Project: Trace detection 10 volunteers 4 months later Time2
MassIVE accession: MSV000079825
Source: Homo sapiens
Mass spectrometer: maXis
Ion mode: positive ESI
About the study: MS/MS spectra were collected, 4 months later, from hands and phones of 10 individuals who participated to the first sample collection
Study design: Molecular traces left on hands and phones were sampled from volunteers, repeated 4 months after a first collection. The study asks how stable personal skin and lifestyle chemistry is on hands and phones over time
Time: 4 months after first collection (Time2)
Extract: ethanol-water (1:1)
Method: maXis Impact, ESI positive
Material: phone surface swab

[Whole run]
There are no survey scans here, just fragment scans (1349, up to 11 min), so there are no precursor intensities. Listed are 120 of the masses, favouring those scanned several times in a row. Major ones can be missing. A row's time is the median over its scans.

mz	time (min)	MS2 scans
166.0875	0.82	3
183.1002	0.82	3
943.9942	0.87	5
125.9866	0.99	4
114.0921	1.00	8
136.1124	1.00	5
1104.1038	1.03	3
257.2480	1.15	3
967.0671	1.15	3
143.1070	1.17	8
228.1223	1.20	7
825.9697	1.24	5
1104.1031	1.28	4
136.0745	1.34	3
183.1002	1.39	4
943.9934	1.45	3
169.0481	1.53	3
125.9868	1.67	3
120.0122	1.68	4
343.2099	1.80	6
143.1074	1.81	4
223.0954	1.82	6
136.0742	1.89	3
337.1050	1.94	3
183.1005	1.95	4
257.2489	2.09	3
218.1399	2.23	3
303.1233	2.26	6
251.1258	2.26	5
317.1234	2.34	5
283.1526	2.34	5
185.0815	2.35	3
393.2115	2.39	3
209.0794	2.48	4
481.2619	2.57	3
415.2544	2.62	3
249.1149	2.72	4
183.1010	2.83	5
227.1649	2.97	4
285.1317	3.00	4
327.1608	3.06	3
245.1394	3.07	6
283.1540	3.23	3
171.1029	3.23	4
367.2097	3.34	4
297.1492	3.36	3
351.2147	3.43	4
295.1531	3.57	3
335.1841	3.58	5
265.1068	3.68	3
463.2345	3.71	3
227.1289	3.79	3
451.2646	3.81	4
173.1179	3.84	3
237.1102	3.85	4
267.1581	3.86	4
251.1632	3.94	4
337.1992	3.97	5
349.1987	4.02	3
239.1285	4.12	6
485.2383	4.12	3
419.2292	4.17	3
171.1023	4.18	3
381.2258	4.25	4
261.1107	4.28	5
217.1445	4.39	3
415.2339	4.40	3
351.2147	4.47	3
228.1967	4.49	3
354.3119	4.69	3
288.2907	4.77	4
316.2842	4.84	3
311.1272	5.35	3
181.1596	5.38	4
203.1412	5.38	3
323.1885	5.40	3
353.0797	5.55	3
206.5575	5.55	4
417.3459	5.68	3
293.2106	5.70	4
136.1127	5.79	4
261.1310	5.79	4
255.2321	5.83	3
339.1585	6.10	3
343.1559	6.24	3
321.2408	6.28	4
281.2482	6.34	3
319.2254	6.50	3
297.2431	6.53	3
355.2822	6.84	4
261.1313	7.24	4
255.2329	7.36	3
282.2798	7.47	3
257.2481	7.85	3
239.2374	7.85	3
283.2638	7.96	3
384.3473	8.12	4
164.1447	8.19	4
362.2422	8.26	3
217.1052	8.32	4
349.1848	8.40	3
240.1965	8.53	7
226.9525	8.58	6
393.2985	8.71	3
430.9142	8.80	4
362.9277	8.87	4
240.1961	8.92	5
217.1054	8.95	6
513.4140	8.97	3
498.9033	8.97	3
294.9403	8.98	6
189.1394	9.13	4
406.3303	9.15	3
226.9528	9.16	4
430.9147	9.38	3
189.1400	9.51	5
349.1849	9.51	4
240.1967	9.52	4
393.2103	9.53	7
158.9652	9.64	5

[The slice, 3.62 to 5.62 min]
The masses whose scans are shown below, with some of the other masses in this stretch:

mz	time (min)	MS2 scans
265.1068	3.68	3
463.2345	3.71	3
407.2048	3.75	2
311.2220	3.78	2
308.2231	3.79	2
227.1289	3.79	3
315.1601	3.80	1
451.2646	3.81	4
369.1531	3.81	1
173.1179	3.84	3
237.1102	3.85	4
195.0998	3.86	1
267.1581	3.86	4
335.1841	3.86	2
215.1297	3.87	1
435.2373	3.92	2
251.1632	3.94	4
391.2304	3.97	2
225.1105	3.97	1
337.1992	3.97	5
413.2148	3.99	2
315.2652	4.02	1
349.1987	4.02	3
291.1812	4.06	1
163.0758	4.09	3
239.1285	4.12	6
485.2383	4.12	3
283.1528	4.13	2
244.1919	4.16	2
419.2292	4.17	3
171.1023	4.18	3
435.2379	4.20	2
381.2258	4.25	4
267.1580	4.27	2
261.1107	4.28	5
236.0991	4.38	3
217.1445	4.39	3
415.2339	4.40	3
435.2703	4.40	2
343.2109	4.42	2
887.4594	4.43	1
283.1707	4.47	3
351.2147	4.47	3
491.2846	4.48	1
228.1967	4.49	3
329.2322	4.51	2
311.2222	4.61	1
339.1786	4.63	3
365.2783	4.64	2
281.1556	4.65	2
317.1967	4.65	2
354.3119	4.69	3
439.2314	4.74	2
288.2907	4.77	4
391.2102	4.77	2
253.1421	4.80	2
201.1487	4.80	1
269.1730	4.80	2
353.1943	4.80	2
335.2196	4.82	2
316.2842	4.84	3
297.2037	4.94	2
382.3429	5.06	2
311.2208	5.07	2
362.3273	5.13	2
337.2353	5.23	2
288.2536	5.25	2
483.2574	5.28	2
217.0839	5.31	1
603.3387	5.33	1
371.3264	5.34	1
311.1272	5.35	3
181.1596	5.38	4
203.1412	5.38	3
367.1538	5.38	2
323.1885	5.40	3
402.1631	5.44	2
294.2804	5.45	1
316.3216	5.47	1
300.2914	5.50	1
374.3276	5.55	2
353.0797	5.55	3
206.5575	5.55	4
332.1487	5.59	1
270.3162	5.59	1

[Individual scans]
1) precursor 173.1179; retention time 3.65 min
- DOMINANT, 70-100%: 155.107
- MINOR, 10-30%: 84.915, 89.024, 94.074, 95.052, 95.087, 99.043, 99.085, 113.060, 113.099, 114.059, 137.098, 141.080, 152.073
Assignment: C9H17O3+; most likely C9H16O3 as [M+H]+. No structure assigned.
Peak assignments:
  155.107 = C9H15O2+
  137.098 = C9H13O+
  113.060 = C6H9O2+
  99.043 = C5H7O2+
  95.087 = C7H11+
  89.024 = C3H5O3+

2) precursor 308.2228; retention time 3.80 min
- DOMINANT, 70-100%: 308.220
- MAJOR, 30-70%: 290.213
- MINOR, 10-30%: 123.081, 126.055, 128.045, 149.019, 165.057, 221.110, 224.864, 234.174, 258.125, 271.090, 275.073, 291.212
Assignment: Best ion formula, uncertain: C18H30NO3+.

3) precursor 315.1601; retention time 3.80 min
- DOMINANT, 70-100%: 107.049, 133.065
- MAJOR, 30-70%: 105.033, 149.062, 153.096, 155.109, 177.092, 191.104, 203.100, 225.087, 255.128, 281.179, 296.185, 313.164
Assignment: C19H23O4+; most likely C19H22O4 as [M+H]+. No structure assigned. Much of the strong signal is not assigned to this ion.

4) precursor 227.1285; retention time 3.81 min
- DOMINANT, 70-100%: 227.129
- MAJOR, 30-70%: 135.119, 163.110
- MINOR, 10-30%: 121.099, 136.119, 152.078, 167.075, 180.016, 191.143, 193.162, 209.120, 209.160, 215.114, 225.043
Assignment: Best ion formula, uncertain: C12H19O4+. Much of the strong signal is not assigned to this ion.

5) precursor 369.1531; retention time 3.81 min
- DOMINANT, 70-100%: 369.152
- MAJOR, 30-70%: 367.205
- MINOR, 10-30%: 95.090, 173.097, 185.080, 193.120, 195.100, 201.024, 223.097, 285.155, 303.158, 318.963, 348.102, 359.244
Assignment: Best ion formula, uncertain: C16H26NaO8+. This ion alone may not settle the call.

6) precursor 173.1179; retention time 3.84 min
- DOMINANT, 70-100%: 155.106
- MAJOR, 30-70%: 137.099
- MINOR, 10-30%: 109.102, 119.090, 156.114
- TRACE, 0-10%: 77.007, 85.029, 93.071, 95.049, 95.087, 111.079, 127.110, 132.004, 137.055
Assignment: C9H17O3+; most likely C9H16O3 as [M+H]+. No structure assigned.
Structure candidates for C9H16O3 [M+H]+, most likely first:
  4-oxononanoic acid, CCCCCC(=O)CCC(=O)O (20%)
  6-(2-hydroxybutyl)oxan-2-one, CCC(O)CC1CCCC(=O)O1 (6%)
  other (74%)
Peak assignments:
  155.106 = C9H15O2+
  111.079 = C7H11O+
  109.102 = C8H13+
  95.049 = C6H7O+
  93.071 = C7H9+
  85.029 = C4H5O2+

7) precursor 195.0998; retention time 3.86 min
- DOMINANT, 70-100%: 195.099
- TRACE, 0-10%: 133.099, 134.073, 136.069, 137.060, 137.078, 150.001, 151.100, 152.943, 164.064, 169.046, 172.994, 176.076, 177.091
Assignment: This mass peaks at the same time as that of scan 1, and together they fit one molecule, C9H16O3, as [M+H]+ there and [M+Na]+ here. The ion is then C9H16NaO3+.

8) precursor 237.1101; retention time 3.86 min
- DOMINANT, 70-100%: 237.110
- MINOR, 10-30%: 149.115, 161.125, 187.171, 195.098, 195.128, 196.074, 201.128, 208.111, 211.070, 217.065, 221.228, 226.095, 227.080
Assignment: Best ion formula, uncertain: C11H18NaO4+. This ion alone may not settle the call. Much of the strong signal is not assigned to this ion.

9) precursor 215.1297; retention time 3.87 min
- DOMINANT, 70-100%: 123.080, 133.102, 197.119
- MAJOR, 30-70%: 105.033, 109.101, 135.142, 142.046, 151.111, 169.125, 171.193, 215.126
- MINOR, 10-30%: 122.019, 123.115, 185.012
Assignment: Best ion formula, uncertain: C11H19O4+.
Peak assignments:
  215.126 = precursor
  197.119 = C11H17O3+
  151.111 = C10H15O+
  133.102 = C10H13+
  123.115 = C9H15+
  123.080 = C8H11O+
  109.101 = C8H13+
  105.033 = C7H5O+

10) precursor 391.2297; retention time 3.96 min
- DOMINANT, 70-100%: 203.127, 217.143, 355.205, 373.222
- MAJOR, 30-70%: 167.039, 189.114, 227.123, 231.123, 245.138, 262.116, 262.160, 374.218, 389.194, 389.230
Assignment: Best ion formula, uncertain: C19H35O8+. This spectrum alone may not be enough to confirm it.

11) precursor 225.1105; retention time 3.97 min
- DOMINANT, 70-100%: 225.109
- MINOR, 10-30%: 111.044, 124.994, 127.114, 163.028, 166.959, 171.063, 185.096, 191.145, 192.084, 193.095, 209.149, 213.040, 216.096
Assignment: Best ion formula, uncertain: C10H18NaO4+. This ion alone may not settle the call. Much of the strong signal is not assigned to this ion.

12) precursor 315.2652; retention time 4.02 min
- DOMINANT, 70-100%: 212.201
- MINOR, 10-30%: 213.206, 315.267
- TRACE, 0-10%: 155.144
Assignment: [M+H]+ of C17H34N2O3; best candidate, uncertain: 2-[3-(decanoylamino)propyl-dimethylazaniumyl]acetate, CCCCCCCCCC(=O)NCCC[N+](C)(C)CC(=O)[O-].
Structure candidates for C17H34N2O3 [M+H]+, most likely first:
  2-[3-(decanoylamino)propyl-dimethylazaniumyl]acetate, CCCCCCCCCC(=O)NCCC[N+](C)(C)CC(=O)[O-] (53%)
  other (47%)
Peak assignments:
  315.267 = precursor
  212.201 = C13H26NO+

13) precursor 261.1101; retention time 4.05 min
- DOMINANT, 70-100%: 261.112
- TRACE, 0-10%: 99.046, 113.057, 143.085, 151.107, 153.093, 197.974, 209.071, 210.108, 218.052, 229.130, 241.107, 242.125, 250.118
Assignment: Best ion formula, uncertain: C13H18NaO4+. This ion alone may not settle the call.

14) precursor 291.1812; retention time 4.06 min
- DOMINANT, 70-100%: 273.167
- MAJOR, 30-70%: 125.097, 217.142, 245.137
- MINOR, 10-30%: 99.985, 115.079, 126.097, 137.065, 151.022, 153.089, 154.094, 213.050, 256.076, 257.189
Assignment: Best ion formula, uncertain: C14H27O6+. Much of the strong signal is not assigned to this ion.

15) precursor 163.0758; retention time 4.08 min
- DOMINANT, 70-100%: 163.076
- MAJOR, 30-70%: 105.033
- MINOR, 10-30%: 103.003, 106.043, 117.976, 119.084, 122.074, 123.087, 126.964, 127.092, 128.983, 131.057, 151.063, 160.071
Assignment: Best ion formula, uncertain: C10H11O2+.

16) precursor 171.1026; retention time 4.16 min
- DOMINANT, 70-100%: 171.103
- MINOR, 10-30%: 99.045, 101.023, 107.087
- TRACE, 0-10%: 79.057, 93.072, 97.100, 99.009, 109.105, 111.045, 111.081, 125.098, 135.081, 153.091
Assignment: C9H15O3+; most likely C9H14O3 as [M+H]+. No structure assigned.
Peak assignments:
  171.103 = precursor
  153.091 = C9H13O2+
  135.081 = C9H11O+
  125.098 = C8H13O+
  111.081 = C7H11O+
  111.045 = C6H7O2+
  107.087 = C8H11+
  101.023 = C4H5O3+
  99.045 = C5H7O2+
  99.009 = C4H3O3+
  97.100 = C7H13+

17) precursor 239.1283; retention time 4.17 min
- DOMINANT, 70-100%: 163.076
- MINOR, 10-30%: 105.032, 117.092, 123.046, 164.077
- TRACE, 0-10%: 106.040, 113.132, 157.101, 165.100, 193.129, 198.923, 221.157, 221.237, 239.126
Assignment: C13H19O4+; most likely C13H18O4 as [M+H]+. No structure assigned. Likely class: Benzene and substituted derivatives.
Peak assignments:
  239.126 = precursor
  163.076 = C10H11O2+
  157.101 = C12H13+
  117.092 = C6H13O2+
  105.032 = C7H5O+

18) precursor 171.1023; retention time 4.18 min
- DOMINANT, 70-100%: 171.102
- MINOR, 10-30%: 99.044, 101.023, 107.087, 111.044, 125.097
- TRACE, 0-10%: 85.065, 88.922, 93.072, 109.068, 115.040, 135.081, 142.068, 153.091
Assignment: C9H15O3+; most likely C9H14O3 as [M+H]+. No structure assigned.
Peak assignments:
  171.102 = precursor
  153.091 = C9H13O2+
  135.081 = C9H11O+
  125.097 = C8H13O+
  115.040 = C5H7O3+
  111.044 = C6H7O2+
  107.087 = C8H11+
  101.023 = C4H5O3+
  99.044 = C5H7O2+
  85.065 = C5H9O+

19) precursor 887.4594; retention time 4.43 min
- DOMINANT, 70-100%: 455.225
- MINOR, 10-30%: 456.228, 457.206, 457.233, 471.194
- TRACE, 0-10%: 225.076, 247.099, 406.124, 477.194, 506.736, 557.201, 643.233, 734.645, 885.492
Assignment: Best ion formula, uncertain: C42H72NaO18+.
Peak assignments:
  247.099 = C14H15O4+

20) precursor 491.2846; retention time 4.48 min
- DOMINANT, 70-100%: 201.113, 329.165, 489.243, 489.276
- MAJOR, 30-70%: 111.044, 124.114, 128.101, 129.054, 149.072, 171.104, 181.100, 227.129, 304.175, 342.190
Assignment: Best ion formula, uncertain: C24H43O10+. This scan alone may not settle the call. Much of the strong signal is not assigned to this ion.

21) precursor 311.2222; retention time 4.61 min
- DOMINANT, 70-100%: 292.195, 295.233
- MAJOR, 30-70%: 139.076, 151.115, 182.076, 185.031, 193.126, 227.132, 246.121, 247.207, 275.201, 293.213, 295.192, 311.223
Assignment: Best ion formula, uncertain: C18H31O4+. Much of the strong signal is not assigned to this ion.

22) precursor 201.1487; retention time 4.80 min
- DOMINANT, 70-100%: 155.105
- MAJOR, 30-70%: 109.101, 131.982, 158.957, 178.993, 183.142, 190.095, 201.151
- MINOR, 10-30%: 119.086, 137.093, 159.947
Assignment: Best ion formula, uncertain: C11H21O3+.

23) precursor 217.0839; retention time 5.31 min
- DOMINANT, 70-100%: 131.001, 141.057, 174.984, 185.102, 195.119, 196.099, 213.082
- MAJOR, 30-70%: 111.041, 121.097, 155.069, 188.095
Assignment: Best ion formula, uncertain: C11H14NaO3+. This ion alone may not settle the call. Much of the strong signal is not assigned to this ion.

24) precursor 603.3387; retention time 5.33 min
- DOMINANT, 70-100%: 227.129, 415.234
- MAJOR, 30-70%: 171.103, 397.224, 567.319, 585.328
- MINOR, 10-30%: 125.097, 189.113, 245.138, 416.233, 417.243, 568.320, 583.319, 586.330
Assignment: Best ion formula, uncertain: C30H51O12+.
Peak assignments:
  585.328 = C30H49O11+
  567.319 = C30H47O10+
  417.243 = C21H37O8+
  415.234 = C21H35O8+
  397.224 = C21H33O7+
  245.138 = C12H21O5+
  227.129 = C12H19O4+
  189.113 = C9H17O4+
  171.103 = C9H15O3+
  125.097 = C8H13O+

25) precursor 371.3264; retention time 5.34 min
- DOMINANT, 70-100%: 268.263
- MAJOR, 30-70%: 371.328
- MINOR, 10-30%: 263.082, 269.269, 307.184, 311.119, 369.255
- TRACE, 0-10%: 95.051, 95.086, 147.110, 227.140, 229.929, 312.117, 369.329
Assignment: Best ion formula, uncertain: C21H43N2O3+. This scan alone may not settle the call.
Peak assignments:
  371.328 = precursor
  268.263 = C17H34NO+
  95.086 = C7H11+
  95.051 = C6H7O+

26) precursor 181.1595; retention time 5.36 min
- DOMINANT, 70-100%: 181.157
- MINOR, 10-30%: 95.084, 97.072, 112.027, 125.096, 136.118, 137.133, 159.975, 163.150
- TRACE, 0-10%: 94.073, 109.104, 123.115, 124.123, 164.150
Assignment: Best ion formula, uncertain: C12H21O+.

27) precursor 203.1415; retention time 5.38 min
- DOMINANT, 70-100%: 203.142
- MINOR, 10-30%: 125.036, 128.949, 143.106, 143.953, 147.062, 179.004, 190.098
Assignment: Best ion formula, uncertain: C12H20NaO+. This ion alone may not settle the call.

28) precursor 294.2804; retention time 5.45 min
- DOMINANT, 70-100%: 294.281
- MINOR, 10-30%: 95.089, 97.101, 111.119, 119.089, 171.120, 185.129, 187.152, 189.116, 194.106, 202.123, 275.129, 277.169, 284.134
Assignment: Best ion formula, uncertain: C19H36NO+. Much of the strong signal is not assigned to this ion.

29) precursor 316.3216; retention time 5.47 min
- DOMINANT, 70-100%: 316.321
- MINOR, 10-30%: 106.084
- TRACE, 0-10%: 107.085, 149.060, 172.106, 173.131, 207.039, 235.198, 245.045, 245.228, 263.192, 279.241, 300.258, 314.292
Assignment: Best ion formula, uncertain: C19H42NO2+. This scan alone may not settle the call.

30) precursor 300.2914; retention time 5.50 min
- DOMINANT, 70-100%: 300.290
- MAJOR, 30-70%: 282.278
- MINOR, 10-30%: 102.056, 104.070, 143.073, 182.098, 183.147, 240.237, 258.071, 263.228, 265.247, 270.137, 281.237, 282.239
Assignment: Best ion formula, uncertain: C18H38NO2+.

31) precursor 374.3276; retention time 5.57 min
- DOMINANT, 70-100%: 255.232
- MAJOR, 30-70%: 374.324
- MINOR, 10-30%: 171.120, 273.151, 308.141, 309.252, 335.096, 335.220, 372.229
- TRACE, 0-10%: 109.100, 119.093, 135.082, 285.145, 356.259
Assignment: Best ion formula, uncertain: C21H44NO4+. This scan alone may not settle the call.
Structure candidates for C21H44NO4 [M]+, most likely first:
  bis(2-hydroxyethyl)-methyl-(2-tetradecanoyloxyethyl)azanium, CCCCCCCCCCCCCC(=O)OCC[N+](C)(CCO)CCO (39%)
  other (61%)
Peak assignments:
  374.324 = precursor
  255.232 = C16H31O2+
  135.082 = C9H11O+
  109.100 = C8H13+

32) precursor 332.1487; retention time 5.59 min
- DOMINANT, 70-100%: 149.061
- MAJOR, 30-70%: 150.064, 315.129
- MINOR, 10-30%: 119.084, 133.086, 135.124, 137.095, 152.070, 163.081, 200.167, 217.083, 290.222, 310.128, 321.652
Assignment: Best ion formula, uncertain: C18H22NO5+. Much of the strong signal is not assigned to this ion.

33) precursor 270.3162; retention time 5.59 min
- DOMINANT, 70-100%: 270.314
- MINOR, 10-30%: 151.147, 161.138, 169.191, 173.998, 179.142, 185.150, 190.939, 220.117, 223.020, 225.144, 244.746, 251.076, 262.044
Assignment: Best ion formula, uncertain: C18H40N+. Much of the strong signal is not assigned to this ion.

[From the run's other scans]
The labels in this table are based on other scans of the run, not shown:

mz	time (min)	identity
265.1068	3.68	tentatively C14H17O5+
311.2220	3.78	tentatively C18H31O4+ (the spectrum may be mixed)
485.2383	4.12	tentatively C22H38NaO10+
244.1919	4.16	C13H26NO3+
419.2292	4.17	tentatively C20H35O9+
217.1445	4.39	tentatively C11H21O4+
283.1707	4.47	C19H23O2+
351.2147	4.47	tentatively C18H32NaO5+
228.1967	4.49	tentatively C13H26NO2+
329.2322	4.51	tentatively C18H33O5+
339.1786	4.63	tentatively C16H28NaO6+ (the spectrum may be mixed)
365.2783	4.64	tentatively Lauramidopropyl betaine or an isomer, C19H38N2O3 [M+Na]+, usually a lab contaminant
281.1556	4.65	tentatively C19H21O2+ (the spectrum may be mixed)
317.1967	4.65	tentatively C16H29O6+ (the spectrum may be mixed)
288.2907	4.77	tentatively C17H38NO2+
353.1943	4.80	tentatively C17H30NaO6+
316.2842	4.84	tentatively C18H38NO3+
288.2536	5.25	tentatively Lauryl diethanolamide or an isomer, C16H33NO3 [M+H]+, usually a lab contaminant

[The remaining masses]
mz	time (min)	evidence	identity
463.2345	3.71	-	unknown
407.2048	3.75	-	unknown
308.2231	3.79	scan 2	tentatively C18H30NO3+
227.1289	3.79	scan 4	tentatively C12H19O4+ (the spectrum may be mixed)
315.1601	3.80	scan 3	probably C19H22O4 [M+H]+ (the spectrum may be mixed)
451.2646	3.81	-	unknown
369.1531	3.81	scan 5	tentatively C16H26NaO8+
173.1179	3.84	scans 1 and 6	probably C9H16O3 [M+H]+
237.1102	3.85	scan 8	tentatively C11H18NaO4+ (the spectrum may be mixed)
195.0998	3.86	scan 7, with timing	probably [M+Na]+ of the molecule that gives 173.1179 (C9H16O3)
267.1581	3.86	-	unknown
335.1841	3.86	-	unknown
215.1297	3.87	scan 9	tentatively C11H19O4+
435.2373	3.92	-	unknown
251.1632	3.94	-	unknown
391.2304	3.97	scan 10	tentatively C19H35O8+
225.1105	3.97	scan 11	tentatively C10H18NaO4+ (the spectrum may be mixed)
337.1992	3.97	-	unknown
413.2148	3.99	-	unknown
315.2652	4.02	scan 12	tentatively 2-[3-(decanoylamino)propyl-dimethylazaniumyl]acetate, C17H34N2O3 [M+H]+, usually a lab contaminant
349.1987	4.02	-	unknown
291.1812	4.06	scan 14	tentatively C14H27O6+ (the spectrum may be mixed)
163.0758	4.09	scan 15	tentatively C10H11O2+
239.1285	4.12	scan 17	probably C13H18O4 [M+H]+
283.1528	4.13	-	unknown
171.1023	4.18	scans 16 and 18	probably C9H14O3 [M+H]+
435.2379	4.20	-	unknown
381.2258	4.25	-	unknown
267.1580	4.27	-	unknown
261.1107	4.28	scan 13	tentatively C13H18NaO4+
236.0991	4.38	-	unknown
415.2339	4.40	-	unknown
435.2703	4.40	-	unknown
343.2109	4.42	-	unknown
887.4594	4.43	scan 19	tentatively C42H72NaO18+
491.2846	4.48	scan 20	tentatively C24H43O10+ (the spectrum may be mixed)
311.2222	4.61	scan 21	tentatively C18H31O4+ (the spectrum may be mixed)
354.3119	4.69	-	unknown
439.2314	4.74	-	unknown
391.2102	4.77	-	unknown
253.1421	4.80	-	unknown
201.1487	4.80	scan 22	tentatively C11H21O3+
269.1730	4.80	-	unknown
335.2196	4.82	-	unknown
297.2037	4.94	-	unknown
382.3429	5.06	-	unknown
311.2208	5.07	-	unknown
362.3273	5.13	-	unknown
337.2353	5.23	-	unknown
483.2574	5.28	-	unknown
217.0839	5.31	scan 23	tentatively C11H14NaO3+ (the spectrum may be mixed)
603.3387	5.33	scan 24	tentatively C30H51O12+
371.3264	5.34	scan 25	tentatively C21H43N2O3+
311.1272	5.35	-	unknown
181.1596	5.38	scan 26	tentatively C12H21O+
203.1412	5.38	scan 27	tentatively C12H20NaO+
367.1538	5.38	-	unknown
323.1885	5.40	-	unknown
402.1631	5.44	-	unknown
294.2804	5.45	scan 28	tentatively C19H36NO+ (the spectrum may be mixed)
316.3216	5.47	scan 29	tentatively C19H42NO2+
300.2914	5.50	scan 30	tentatively C18H38NO2+
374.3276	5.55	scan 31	tentatively C21H44NO4+
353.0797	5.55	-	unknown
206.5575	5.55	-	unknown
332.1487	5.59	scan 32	tentatively C18H22NO5+ (the spectrum may be mixed)
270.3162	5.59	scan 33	tentatively C18H40N+ (the spectrum may be mixed)

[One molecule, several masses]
- At 3.84 min, 2 masses probably come from one molecule, C9H16O3: 173.1179 [M+H]+ and 195.0998 [M+Na]+.